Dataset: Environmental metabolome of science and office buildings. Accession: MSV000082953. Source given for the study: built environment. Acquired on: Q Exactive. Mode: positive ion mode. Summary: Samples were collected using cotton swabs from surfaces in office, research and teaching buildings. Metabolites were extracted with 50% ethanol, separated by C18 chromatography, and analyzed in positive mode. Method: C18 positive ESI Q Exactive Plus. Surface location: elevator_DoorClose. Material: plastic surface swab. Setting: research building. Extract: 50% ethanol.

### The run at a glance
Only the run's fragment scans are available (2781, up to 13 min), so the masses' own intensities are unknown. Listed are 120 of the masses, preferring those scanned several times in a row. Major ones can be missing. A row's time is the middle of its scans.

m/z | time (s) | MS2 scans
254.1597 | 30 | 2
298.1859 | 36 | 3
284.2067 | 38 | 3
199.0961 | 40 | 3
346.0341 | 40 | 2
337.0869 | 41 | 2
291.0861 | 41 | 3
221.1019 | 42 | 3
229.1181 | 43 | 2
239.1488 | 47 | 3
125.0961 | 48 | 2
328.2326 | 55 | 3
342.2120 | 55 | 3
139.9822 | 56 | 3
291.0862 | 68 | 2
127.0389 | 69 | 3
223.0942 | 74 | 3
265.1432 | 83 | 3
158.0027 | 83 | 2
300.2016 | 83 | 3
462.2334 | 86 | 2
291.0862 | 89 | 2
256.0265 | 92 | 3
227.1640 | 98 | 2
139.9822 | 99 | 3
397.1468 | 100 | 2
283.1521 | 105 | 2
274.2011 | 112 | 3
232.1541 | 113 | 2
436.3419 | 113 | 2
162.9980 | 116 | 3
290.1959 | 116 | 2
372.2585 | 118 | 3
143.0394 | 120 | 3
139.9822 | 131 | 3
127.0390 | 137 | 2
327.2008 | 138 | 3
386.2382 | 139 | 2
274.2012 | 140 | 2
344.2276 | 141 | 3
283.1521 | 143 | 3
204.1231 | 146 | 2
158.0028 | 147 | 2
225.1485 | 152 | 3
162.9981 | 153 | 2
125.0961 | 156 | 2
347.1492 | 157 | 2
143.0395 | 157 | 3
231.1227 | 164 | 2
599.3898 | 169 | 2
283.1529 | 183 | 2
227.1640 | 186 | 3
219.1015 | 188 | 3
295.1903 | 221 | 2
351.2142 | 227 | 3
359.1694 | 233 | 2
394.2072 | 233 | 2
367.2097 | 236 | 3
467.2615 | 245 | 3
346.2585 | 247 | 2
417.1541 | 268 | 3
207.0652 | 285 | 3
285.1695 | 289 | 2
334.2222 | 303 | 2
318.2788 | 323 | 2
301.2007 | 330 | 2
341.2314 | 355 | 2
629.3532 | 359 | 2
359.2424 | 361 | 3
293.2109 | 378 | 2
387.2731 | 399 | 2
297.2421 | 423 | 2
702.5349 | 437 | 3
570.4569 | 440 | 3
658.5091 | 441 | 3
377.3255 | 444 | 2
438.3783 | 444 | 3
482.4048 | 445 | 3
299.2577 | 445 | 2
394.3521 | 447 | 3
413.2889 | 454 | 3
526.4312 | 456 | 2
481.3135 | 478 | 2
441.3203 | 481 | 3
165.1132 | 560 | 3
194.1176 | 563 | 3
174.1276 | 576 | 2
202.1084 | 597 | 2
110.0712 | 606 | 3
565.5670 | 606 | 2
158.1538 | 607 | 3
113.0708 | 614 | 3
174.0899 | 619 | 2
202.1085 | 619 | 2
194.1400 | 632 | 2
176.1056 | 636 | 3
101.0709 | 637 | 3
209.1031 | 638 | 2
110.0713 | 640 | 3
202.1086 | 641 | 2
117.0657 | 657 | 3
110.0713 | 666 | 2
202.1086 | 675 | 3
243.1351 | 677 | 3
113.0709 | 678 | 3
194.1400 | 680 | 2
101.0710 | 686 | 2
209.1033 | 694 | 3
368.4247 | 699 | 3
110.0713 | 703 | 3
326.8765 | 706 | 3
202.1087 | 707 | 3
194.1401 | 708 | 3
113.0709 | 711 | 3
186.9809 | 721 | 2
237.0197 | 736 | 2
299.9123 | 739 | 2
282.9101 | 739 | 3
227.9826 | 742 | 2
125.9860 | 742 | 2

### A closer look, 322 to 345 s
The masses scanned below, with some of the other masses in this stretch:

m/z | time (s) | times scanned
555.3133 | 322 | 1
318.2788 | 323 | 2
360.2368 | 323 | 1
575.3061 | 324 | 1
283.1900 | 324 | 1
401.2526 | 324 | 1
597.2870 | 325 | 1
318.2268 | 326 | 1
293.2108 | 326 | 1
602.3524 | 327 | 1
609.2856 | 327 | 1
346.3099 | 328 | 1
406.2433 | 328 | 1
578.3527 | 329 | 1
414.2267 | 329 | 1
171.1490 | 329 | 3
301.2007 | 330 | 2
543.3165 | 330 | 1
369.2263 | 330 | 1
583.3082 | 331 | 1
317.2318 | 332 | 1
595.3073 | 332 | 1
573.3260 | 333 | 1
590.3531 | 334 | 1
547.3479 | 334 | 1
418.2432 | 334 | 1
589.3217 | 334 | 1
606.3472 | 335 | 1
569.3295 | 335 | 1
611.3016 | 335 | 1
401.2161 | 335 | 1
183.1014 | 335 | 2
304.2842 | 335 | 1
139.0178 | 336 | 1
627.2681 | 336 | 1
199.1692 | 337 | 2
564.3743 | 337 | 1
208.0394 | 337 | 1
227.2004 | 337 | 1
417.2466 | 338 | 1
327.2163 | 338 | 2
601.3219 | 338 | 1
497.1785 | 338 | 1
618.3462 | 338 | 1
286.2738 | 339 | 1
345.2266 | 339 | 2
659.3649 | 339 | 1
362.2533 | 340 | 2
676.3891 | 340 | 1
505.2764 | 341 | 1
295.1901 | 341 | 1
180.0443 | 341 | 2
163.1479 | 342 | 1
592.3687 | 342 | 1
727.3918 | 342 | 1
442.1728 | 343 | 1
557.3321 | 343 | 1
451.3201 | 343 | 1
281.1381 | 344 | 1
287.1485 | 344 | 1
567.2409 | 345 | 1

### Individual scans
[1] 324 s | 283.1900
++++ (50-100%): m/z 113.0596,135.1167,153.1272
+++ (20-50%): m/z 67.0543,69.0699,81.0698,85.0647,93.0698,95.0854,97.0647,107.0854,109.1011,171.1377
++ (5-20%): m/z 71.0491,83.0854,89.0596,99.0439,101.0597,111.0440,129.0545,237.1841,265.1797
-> The ion is C16H27O4+.
Assigned peaks: 265.1797 = C16H25O3+ (H2O lost) | 237.1841 = C15H25O2+ (CH2O2 lost) | 171.1377 = C10H19O2+ | 153.1272 = C10H17O+ | 135.1167 = C10H15+ | 129.0545 = C6H9O3+ | 113.0596 = C6H9O2+ | 111.0440 = C6H7O2+ | 109.1011 = C8H13+ | 107.0854 = C8H11+ | 101.0597 = C5H9O2+ | 99.0439 = C5H7O2+ | 97.0647 = C6H9O+ | 95.0854 = C7H11+ | 93.0698 = C7H9+ | 85.0647 = C5H9O+ | 83.0854 = C6H11+ | 81.0698 = C6H9+ | 71.0491 = C4H7O+ | 69.0699 = C5H9+ | 67.0543 = C5H7+

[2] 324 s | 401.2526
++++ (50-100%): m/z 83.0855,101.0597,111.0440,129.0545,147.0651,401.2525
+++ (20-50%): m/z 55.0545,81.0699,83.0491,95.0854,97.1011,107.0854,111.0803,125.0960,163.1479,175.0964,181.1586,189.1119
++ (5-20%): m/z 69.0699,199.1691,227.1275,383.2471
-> The ion is C21H37O7+.
Assigned peaks: 401.2525 = C21H37O7+ (precursor) | 227.1275 = C12H19O4+ | 199.1691 = C12H23O2+ | 189.1119 = C9H17O4+ | 181.1586 = C12H21O+ | 175.0964 = C8H15O4+ | 163.1479 = C12H19+ | 147.0651 = C6H11O4+ | 129.0545 = C6H9O3+ | 125.0960 = C8H13O+ | 111.0803 = C7H11O+ | 111.0440 = C6H7O2+ | 107.0854 = C8H11+ | 101.0597 = C5H9O2+ | 97.1011 = C7H13+ | 95.0854 = C7H11+ | 83.0855 = C6H11+ | 83.0491 = C5H7O+ | 81.0699 = C6H9+ | 69.0699 = C5H9+ | 55.0545 = C4H7+

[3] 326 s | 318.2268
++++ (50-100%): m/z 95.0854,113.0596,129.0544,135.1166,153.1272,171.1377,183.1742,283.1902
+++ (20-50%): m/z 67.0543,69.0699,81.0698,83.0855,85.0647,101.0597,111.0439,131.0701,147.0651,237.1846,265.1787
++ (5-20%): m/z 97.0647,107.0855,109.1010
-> C16H32NO5+; most likely C16H28O5 as [M+NH4]+. No structure assigned.
Assigned peaks: 283.1902 = C16H27O4+ (H2O + NH3 lost) | 265.1787 = C16H25O3+ (2 H2O + NH3 lost) | 237.1846 = C15H25O2+ | 183.1742 = C12H23O+ | 171.1377 = C10H19O2+ | 153.1272 = C10H17O+ | 147.0651 = C6H11O4+ | 135.1166 = C10H15+ | 131.0701 = C6H11O3+ | 129.0544 = C6H9O3+ | 113.0596 = C6H9O2+ | 111.0439 = C6H7O2+ | 109.1010 = C8H13+ | 107.0855 = C8H11+ | 101.0597 = C5H9O2+ | 97.0647 = C6H9O+ | 95.0854 = C7H11+ | 85.0647 = C5H9O+ | 83.0855 = C6H11+ | 81.0698 = C6H9+ | 69.0699 = C5H9+ | 67.0543 = C5H7+

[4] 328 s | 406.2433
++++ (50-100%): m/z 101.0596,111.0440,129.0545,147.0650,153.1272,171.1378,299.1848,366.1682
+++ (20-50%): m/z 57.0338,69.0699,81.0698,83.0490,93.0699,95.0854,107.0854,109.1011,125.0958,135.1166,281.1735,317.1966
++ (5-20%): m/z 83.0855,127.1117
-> C19H36NO8+; most likely C19H32O8 as [M+NH4]+. No structure assigned.
Assigned peaks: 317.1966 = C16H29O6+ (C3H7NO2 lost) | 299.1848 = C16H27O5+ | 281.1735 = C16H25O4+ | 171.1378 = C10H19O2+ | 153.1272 = C10H17O+ | 147.0650 = C6H11O4+ | 135.1166 = C10H15+ | 129.0545 = C6H9O3+ | 127.1117 = C8H15O+ | 125.0958 = C8H13O+ | 111.0440 = C6H7O2+ | 109.1011 = C8H13+ | 107.0854 = C8H11+ | 101.0596 = C5H9O2+ | 95.0854 = C7H11+ | 93.0699 = C7H9+ | 83.0855 = C6H11+ | 83.0490 = C5H7O+ | 81.0698 = C6H9+ | 69.0699 = C5H9+ | 57.0338 = C3H5O+

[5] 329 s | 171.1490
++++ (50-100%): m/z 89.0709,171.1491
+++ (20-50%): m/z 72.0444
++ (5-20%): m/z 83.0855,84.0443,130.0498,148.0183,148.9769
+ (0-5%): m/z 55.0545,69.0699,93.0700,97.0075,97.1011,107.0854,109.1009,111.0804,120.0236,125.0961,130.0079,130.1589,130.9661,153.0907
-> C9H19N2O+; most likely C9H18N2O as [M+H]+. No structure assigned.
Assigned peaks: 171.1491 = C9H19N2O+ (precursor) | 125.0961 = C8H13O+ (CH6N2 lost) | 107.0854 = C8H11+ | 89.0709 = C3H9N2O+ (C6H10 lost) | 84.0443 = C4H6NO+ (C5H13N lost) | 83.0855 = C6H11+ (C3H8N2O lost) | 72.0444 = C3H6NO+ (C6H13N lost) | 69.0699 = C5H9+ | 55.0545 = C4H7+
Ranked candidates for C9H18N2O [M+H]+: 3-Cyclohexyl-1,1-dimethylurea, CN(C)C(=O)NC1CCCCC1 (0.14) | other (0.86)

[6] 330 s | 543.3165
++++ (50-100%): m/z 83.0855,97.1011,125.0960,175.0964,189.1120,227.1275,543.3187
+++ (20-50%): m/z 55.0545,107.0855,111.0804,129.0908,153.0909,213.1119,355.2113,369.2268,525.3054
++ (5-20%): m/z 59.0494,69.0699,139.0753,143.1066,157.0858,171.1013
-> Tentative composition C28H47O10+.
Assigned peaks: 543.3187 = C28H47O10+ (precursor) | 525.3054 = C28H45O9+ (H2O lost) | 369.2268 = C20H33O6+ | 355.2113 = C19H31O6+ | 227.1275 = C12H19O4+ | 213.1119 = C11H17O4+ | 189.1120 = C9H17O4+ | 175.0964 = C8H15O4+ | 171.1013 = C9H15O3+ | 157.0858 = C8H13O3+ | 153.0909 = C9H13O2+ | 143.1066 = C8H15O2+ | 139.0753 = C8H11O2+ | 129.0908 = C7H13O2+ | 125.0960 = C8H13O+ | 111.0804 = C7H11O+ | 107.0855 = C8H11+ | 97.1011 = C7H13+ | 83.0855 = C6H11+ | 69.0699 = C5H9+ | 59.0494 = C3H7O+ | 55.0545 = C4H7+

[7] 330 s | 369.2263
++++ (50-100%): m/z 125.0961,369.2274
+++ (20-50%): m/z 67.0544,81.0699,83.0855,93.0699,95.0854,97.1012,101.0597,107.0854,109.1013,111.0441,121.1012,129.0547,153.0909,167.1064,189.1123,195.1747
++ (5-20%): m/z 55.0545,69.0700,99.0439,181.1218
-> Tentative composition C20H33O6+. Another ion of the same compound would help confirm this.
Assigned peaks: 369.2274 = C20H33O6+ (precursor) | 195.1747 = C13H23O+ | 189.1123 = C9H17O4+ | 181.1218 = C11H17O2+ | 167.1064 = C10H15O2+ | 153.0909 = C9H13O2+ | 129.0547 = C6H9O3+ | 125.0961 = C8H13O+ | 121.1012 = C9H13+ | 111.0441 = C6H7O2+ | 109.1013 = C8H13+ | 107.0854 = C8H11+ | 101.0597 = C5H9O2+ | 99.0439 = C5H7O2+ | 97.1012 = C7H13+ | 95.0854 = C7H11+ | 93.0699 = C7H9+ | 83.0855 = C6H11+ | 81.0699 = C6H9+ | 69.0700 = C5H9+ | 67.0544 = C5H7+ | 55.0545 = C4H7+

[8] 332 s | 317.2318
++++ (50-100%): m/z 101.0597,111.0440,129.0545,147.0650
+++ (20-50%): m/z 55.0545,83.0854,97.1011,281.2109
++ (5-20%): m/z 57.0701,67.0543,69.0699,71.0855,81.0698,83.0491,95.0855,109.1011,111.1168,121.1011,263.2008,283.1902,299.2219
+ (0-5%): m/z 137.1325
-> C17H33O5+; most likely C17H32O5 as [M+H]+. No structure assigned.
Assigned peaks: 299.2219 = C17H31O4+ (H2O lost) | 283.1902 = C16H27O4+ | 281.2109 = C17H29O3+ (2 H2O lost) | 263.2008 = C17H27O2+ (3 H2O lost) | 147.0650 = C6H11O4+ | 137.1325 = C10H17+ | 129.0545 = C6H9O3+ | 121.1011 = C9H13+ | 111.1168 = C8H15+ | 111.0440 = C6H7O2+ | 109.1011 = C8H13+ | 101.0597 = C5H9O2+ | 97.1011 = C7H13+ | 95.0855 = C7H11+ | 83.0854 = C6H11+ | 83.0491 = C5H7O+ | 81.0698 = C6H9+ | 71.0855 = C5H11+ | 69.0699 = C5H9+ | 67.0543 = C5H7+ | 57.0701 = C4H9+ | 55.0545 = C4H7+

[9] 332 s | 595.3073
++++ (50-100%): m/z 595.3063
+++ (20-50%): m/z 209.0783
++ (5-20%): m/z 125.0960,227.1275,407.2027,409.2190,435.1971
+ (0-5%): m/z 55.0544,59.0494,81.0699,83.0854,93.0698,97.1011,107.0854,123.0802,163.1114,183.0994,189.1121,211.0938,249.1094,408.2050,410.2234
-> Tentative composition C29H48NaO11+. Another ion of the same compound would help confirm this.
Assigned peaks: 595.3063 = C29H48NaO11+ (precursor) | 435.1971 = C21H32NaO8+ | 409.2190 = C20H34NaO7+ | 407.2027 = C20H32NaO7+ | 249.1094 = C12H18NaO4+ | 227.1275 = C12H19O4+ | 211.0938 = C9H16NaO4+ | 209.0783 = C9H14NaO4+ | 189.1121 = C9H17O4+ | 183.0994 = C8H16NaO3+ | 163.1114 = C11H15O+ | 125.0960 = C8H13O+ | 123.0802 = C8H11O+ | 107.0854 = C8H11+ | 97.1011 = C7H13+ | 93.0698 = C7H9+ | 83.0854 = C6H11+ | 81.0699 = C6H9+ | 59.0494 = C3H7O+ | 55.0544 = C4H7+

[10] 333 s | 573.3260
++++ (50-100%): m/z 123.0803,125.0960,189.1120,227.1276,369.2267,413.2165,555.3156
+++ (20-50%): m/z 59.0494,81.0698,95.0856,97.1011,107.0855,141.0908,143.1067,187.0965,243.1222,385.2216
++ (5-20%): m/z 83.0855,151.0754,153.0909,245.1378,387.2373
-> Tentative composition C29H49O11+. Another ion of the same compound would help confirm this.
Assigned peaks: 555.3156 = C29H47O10+ (H2O lost) | 413.2165 = C21H33O8+ | 387.2373 = C20H35O7+ | 385.2216 = C20H33O7+ | 369.2267 = C20H33O6+ | 245.1378 = C12H21O5+ | 243.1222 = C12H19O5+ | 227.1276 = C12H19O4+ | 189.1120 = C9H17O4+ | 187.0965 = C9H15O4+ | 153.0909 = C9H13O2+ | 151.0754 = C9H11O2+ | 143.1067 = C8H15O2+ | 141.0908 = C8H13O2+ | 125.0960 = C8H13O+ | 123.0803 = C8H11O+ | 107.0855 = C8H11+ | 97.1011 = C7H13+ | 95.0856 = C7H11+ | 83.0855 = C6H11+ | 81.0698 = C6H9+ | 59.0494 = C3H7O+

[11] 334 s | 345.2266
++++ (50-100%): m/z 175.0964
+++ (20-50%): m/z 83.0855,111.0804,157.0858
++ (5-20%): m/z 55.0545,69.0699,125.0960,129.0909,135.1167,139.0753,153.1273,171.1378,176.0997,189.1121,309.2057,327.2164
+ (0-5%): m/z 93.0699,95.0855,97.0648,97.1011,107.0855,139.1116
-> C18H33O6+; most likely C18H32O6 as [M+H]+. No structure assigned.
Assigned peaks: 327.2164 = C18H31O5+ (H2O lost) | 309.2057 = C18H29O4+ (2 H2O lost) | 189.1121 = C9H17O4+ | 175.0964 = C8H15O4+ | 171.1378 = C10H19O2+ | 157.0858 = C8H13O3+ | 153.1273 = C10H17O+ | 139.0753 = C8H11O2+ | 135.1167 = C10H15+ | 129.0909 = C7H13O2+ | 125.0960 = C8H13O+ | 111.0804 = C7H11O+ | 97.1011 = C7H13+ | 83.0855 = C6H11+ | 69.0699 = C5H9+ | 55.0545 = C4H7+
Ranked candidates for C18H32O6 [M+H]+: O=C(O)CCCCCCCCCOC(=O)CCCCCCC(=O)O (in silico) (0.10) | other (0.90)

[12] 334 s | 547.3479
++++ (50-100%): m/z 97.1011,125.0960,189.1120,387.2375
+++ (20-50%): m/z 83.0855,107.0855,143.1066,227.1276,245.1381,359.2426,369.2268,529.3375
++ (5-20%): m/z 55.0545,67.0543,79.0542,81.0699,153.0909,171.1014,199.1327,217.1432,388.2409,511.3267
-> C28H51O10+; most likely C28H50O10 as [M+H]+. No structure assigned.
Assigned peaks: 529.3375 = C28H49O9+ (H2O lost) | 511.3267 = C28H47O8+ (2 H2O lost) | 387.2375 = C20H35O7+ | 369.2268 = C20H33O6+ | 359.2426 = C19H35O6+ | 245.1381 = C12H21O5+ | 227.1276 = C12H19O4+ | 217.1432 = C11H21O4+ | 199.1327 = C11H19O3+ | 189.1120 = C9H17O4+ | 171.1014 = C9H15O3+ | 153.0909 = C9H13O2+ | 143.1066 = C8H15O2+ | 125.0960 = C8H13O+ | 107.0855 = C8H11+ | 97.1011 = C7H13+ | 83.0855 = C6H11+ | 81.0699 = C6H9+ | 79.0542 = C6H7+ | 67.0543 = C5H7+ | 55.0545 = C4H7+

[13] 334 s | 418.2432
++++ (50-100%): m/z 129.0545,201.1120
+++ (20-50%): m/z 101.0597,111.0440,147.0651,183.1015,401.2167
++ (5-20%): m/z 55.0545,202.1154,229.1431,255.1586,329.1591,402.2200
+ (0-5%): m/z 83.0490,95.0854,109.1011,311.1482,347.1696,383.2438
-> C20H32O8, [M+NH4]+: (AA-BD)2 cylic or an isomer (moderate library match). O1CCCCOC(=O)CCCCC(=O)OCCCCOC(=O)CCCCC1=O.
Assigned peaks: 401.2167 = C20H33O8+ (NH3 lost) | 255.1586 = C14H23O4+ | 201.1120 = C10H17O4+ | 183.1015 = C10H15O3+ | 147.0651 = C6H11O4+ | 129.0545 = C6H9O3+ | 111.0440 = C6H7O2+ | 101.0597 = C5H9O2+ | 83.0490 = C5H7O+ | 55.0545 = C4H7+

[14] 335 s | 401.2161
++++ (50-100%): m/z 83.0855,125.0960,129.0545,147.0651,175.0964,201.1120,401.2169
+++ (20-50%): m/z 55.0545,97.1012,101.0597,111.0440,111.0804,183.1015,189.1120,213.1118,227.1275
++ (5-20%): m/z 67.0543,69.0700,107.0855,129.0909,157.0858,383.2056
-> Appears at about the same time as scan 13, and the two masses fit one molecule, C20H32O8, as [M+NH4]+ there and [M+H]+ here. That would make the ion C20H33O8+.
Assigned peaks: 401.2169 = C20H33O8+ (precursor) | 383.2056 = C20H31O7+ (H2O lost) | 227.1275 = C12H19O4+ | 213.1118 = C11H17O4+ | 201.1120 = C10H17O4+ | 189.1120 = C9H17O4+ | 183.1015 = C10H15O3+ | 175.0964 = C8H15O4+ | 157.0858 = C8H13O3+ | 147.0651 = C6H11O4+ | 129.0909 = C7H13O2+ | 129.0545 = C6H9O3+ | 125.0960 = C8H13O+ | 111.0804 = C7H11O+ | 111.0440 = C6H7O2+ | 107.0855 = C8H11+ | 101.0597 = C5H9O2+ | 97.1012 = C7H13+ | 83.0855 = C6H11+ | 69.0700 = C5H9+ | 67.0543 = C5H7+ | 55.0545 = C4H7+

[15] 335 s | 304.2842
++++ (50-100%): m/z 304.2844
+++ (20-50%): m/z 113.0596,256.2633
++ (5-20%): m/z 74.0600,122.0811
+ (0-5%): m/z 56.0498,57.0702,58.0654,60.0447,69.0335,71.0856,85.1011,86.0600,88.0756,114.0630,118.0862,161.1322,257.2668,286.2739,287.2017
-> The ion is C17H38NO3+. Class: Organonitrogen compounds.
Assigned peaks: 304.2844 = C17H38NO3+ (precursor) | 286.2739 = C17H36NO2+ (H2O lost) | 256.2633 = C16H34NO+ (CH4O2 lost) | 122.0811 = C4H12NO3+ | 118.0862 = C5H12NO2+ | 113.0596 = C6H9O2+ | 88.0756 = C4H10NO+ | 74.0600 = C3H8NO+ | 71.0856 = C5H11+ | 58.0654 = C3H8N+ | 57.0702 = C4H9+ | 56.0498 = C3H6N+

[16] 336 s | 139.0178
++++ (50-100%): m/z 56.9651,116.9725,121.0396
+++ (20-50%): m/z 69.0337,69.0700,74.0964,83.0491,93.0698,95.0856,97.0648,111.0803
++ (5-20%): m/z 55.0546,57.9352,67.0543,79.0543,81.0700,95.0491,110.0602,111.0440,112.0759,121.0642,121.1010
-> Low-mass fragments fit 55.0546 C4H7+.

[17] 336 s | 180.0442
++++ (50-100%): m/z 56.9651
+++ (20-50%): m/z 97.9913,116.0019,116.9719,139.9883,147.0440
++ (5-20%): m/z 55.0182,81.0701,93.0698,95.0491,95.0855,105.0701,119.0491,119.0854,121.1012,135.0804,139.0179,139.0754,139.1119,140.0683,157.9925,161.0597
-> Low-mass fragments fit 105.0701 C8H9+, 55.0182 C3H3O+.

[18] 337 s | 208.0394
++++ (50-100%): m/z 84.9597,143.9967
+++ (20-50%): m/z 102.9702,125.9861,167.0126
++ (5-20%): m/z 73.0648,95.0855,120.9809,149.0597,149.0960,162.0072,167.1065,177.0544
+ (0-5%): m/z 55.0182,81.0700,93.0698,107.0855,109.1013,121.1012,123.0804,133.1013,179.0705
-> Likely inorganic or metal-containing ion. A better scan would help confirm this.

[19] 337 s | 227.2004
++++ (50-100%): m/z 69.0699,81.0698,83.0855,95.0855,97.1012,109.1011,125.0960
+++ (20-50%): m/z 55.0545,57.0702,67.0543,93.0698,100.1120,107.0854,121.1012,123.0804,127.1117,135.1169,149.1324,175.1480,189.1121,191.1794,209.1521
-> The ion is C14H27O2+. Class: Fatty Acyls.
Assigned peaks: 191.1794 = C14H23+ (2 H2O lost) | 175.1480 = C13H19+ | 149.1324 = C11H17+ | 127.1117 = C8H15O+ | 125.0960 = C8H13O+ | 123.0804 = C8H11O+ | 121.1012 = C9H13+ | 109.1011 = C8H13+ | 107.0854 = C8H11+ | 97.1012 = C7H13+ | 95.0855 = C7H11+ | 93.0698 = C7H9+ | 83.0855 = C6H11+ | 81.0698 = C6H9+ | 69.0699 = C5H9+ | 67.0543 = C5H7+ | 57.0702 = C4H9+ | 55.0545 = C4H7+

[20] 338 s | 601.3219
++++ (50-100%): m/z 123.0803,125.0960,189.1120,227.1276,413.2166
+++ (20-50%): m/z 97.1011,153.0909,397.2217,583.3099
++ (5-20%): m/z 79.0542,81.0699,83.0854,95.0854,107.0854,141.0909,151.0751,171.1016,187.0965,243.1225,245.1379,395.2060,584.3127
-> C30H49O12+; most likely C30H48O12 as [M+H]+. No structure assigned.
Assigned peaks: 583.3099 = C30H47O11+ (H2O lost) | 413.2166 = C21H33O8+ | 397.2217 = C21H33O7+ | 395.2060 = C21H31O7+ | 245.1379 = C12H21O5+ | 243.1225 = C12H19O5+ | 227.1276 = C12H19O4+ | 189.1120 = C9H17O4+ | 187.0965 = C9H15O4+ | 171.1016 = C9H15O3+ | 153.0909 = C9H13O2+ | 151.0751 = C9H11O2+ | 141.0909 = C8H13O2+ | 125.0960 = C8H13O+ | 123.0803 = C8H11O+ | 107.0854 = C8H11+ | 97.1011 = C7H13+ | 95.0854 = C7H11+ | 83.0854 = C6H11+ | 81.0699 = C6H9+ | 79.0542 = C6H7+

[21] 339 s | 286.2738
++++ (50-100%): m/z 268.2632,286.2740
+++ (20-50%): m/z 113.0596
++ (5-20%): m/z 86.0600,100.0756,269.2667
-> C17H36NO2+; most likely C17H35NO2 as [M+H]+. No structure assigned.
Assigned peaks: 286.2740 = C17H36NO2+ (precursor) | 268.2632 = C17H34NO+ (H2O lost) | 113.0596 = C6H9O2+ | 100.0756 = C5H10NO+ | 86.0600 = C4H8NO+

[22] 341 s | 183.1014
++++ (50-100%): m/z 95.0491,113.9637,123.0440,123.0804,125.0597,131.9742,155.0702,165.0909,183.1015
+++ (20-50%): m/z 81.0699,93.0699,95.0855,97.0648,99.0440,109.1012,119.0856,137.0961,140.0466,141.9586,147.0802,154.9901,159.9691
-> The ion is C10H15O3+.
Assigned peaks: 183.1015 = C10H15O3+ (precursor) | 165.0909 = C10H13O2+ (H2O lost) | 155.0702 = C8H11O3+ (C2H4 lost) | 147.0802 = C10H11O+ (2 H2O lost) | 140.0466 = C7H8O3+• | 137.0961 = C9H13O+ (CH2O2 lost) | 125.0597 = C7H9O2+ (C3H6O lost) | 123.0804 = C8H11O+ (C2H4O2 lost) | 123.0440 = C7H7O2+ (C3H8O lost) | 119.0856 = C9H11+ (CH2O2 + H2O lost) | 109.1012 = C8H13+ (C2H2O3 lost) | 99.0440 = C5H7O2+ (C5H8O lost) | 97.0648 = C6H9O+ (C4H6O2 lost) | 95.0855 = C7H11+ (C3H4O3 lost) | 95.0491 = C6H7O+ (C4H8O2 lost) | 93.0699 = C7H9+ (C3H6O3 lost) | 81.0699 = C6H9+

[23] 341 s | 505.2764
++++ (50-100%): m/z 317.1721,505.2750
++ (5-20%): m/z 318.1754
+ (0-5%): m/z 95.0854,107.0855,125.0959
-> C26H42NaO8+; most likely C26H42O8 as [M+Na]+. No structure assigned.
Assigned peaks: 505.2750 = C26H42NaO8+ (precursor) | 317.1721 = C17H26NaO4+

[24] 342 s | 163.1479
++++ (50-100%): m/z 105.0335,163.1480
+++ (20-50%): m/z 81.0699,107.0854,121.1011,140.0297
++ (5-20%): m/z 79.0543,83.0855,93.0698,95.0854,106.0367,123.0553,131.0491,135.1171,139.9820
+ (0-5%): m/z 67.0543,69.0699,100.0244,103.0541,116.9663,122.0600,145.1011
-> The ion is C12H19+. May be an in-source fragment.

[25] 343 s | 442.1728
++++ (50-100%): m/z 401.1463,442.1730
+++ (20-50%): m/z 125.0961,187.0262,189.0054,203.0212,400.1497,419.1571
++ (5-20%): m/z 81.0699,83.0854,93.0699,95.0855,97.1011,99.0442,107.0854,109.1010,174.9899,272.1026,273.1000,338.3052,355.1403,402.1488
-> Low-mass fragments fit 125.0961 C8H13O+, 109.1010 C8H13+, 107.0854 C8H11+, 99.0442 C5H7O2+, 97.1011 C7H13+, 95.0855 C7H11+, 93.0699 C7H9+, 83.0854 C6H11+, 81.0699 C6H9+.

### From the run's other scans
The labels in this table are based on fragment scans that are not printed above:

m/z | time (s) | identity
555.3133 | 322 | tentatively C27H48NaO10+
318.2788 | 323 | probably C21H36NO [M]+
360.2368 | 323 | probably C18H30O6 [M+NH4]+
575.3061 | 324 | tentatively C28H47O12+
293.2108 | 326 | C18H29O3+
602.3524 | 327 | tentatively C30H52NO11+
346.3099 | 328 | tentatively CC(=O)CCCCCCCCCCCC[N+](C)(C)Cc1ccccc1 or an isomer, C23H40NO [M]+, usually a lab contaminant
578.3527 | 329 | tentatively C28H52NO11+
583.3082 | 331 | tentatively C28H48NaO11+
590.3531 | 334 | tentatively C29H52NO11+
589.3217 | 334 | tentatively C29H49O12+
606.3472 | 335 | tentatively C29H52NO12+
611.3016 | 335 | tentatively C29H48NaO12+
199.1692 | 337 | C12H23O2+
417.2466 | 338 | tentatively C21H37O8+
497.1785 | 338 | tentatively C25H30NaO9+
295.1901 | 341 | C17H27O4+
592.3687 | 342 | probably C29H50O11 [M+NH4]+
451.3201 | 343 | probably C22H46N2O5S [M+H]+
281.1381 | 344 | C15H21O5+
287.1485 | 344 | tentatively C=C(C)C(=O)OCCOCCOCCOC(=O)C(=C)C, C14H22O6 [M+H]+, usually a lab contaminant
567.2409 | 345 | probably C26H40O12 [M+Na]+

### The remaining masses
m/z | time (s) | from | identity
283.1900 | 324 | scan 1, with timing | probably [M+H-H2O]+ of the molecule that gives 318.2268 (C16H28O5)
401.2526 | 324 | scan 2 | C21H37O7+
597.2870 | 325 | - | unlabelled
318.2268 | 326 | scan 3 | probably C16H28O5 [M+NH4]+
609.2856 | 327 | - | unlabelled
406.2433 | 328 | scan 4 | probably C19H32O8 [M+NH4]+
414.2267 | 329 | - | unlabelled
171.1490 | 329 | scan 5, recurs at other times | probably C9H18N2O [M+H]+ (perhaps background, or a peak's tail)
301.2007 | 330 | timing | probably [M+H]+ of the molecule that gives 318.2268 (C16H28O5)
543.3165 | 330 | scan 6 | tentatively C28H47O10+
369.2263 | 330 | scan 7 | tentatively C20H33O6+
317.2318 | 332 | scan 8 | probably C17H32O5 [M+H]+
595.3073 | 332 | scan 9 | tentatively C29H48NaO11+
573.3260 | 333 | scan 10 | tentatively C29H49O11+
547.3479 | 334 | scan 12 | probably C28H50O10 [M+H]+
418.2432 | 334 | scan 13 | tentatively (AA-BD)2 cylic or an isomer, C20H32O8 [M+NH4]+, usually a lab contaminant
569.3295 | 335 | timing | probably [M+Na]+ of the molecule that gives 547.3479 (C28H50O10)
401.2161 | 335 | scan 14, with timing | probably [M+H]+ of the molecule that gives 418.2432 (tentatively (AA-BD)2 cylic or an isomer), usually a lab contaminant
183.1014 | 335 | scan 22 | C10H15O3+
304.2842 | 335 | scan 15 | C17H38NO3+
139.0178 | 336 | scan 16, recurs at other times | unlabelled (perhaps background, or a peak's tail)
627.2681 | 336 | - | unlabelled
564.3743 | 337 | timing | probably [M+NH4]+ of the molecule that gives 547.3479 (C28H50O10)
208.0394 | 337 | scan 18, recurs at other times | probably an inorganic or metal-containing ion (perhaps background, or a peak's tail)
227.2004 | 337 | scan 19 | C14H27O2+
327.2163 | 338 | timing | probably [M+H-H2O]+ of the molecule that gives 345.2266 (C18H32O6)
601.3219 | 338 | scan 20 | probably C30H48O12 [M+H]+
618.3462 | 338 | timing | probably [M+NH4]+ of the molecule that gives 601.3219 (C30H48O12)
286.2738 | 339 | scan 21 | probably C17H35NO2 [M+H]+
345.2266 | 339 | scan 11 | probably C18H32O6 [M+H]+
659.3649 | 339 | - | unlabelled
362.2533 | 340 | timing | probably [M+NH4]+ of the molecule that gives 345.2266 (C18H32O6)
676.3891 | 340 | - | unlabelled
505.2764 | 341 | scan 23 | probably C26H42O8 [M+Na]+
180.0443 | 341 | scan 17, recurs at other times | unlabelled (perhaps background, or a peak's tail)
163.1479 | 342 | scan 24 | probably C12H19+
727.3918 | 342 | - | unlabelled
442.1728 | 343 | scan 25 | unlabelled
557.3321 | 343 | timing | probably [M+H-H2O]+ of the molecule that gives 592.3687 (C29H50O11)

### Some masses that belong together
- At 326 s, 3 masses probably come from one molecule, C16H28O5: 318.2268 [M+NH4]+, 301.2007 [M+H]+ and 283.1900 [M+H-H2O]+.
- At 334 s, 3 masses probably come from one molecule, C28H50O10: 547.3479 [M+H]+, 569.3295 [M+Na]+ and 564.3743 [M+NH4]+.
- At 334 s, 2 masses probably come from one molecule, tentatively (AA-BD)2 cylic or an isomer (C20H32O8), usually a lab contaminant: 418.2432 [M+NH4]+ and 401.2161 [M+H]+.
- At 338 s, 2 masses probably come from one molecule, C30H48O12: 601.3219 [M+H]+ and 618.3462 [M+NH4]+.
- At 339 s, 3 masses probably come from one molecule, C18H32O6: 345.2266 [M+H]+, 362.2533 [M+NH4]+ and 327.2163 [M+H-H2O]+.
- At 342 s, 2 masses probably come from one molecule, C29H50O11: 592.3687 [M+NH4]+ and 557.3321 [M+H-H2O]+.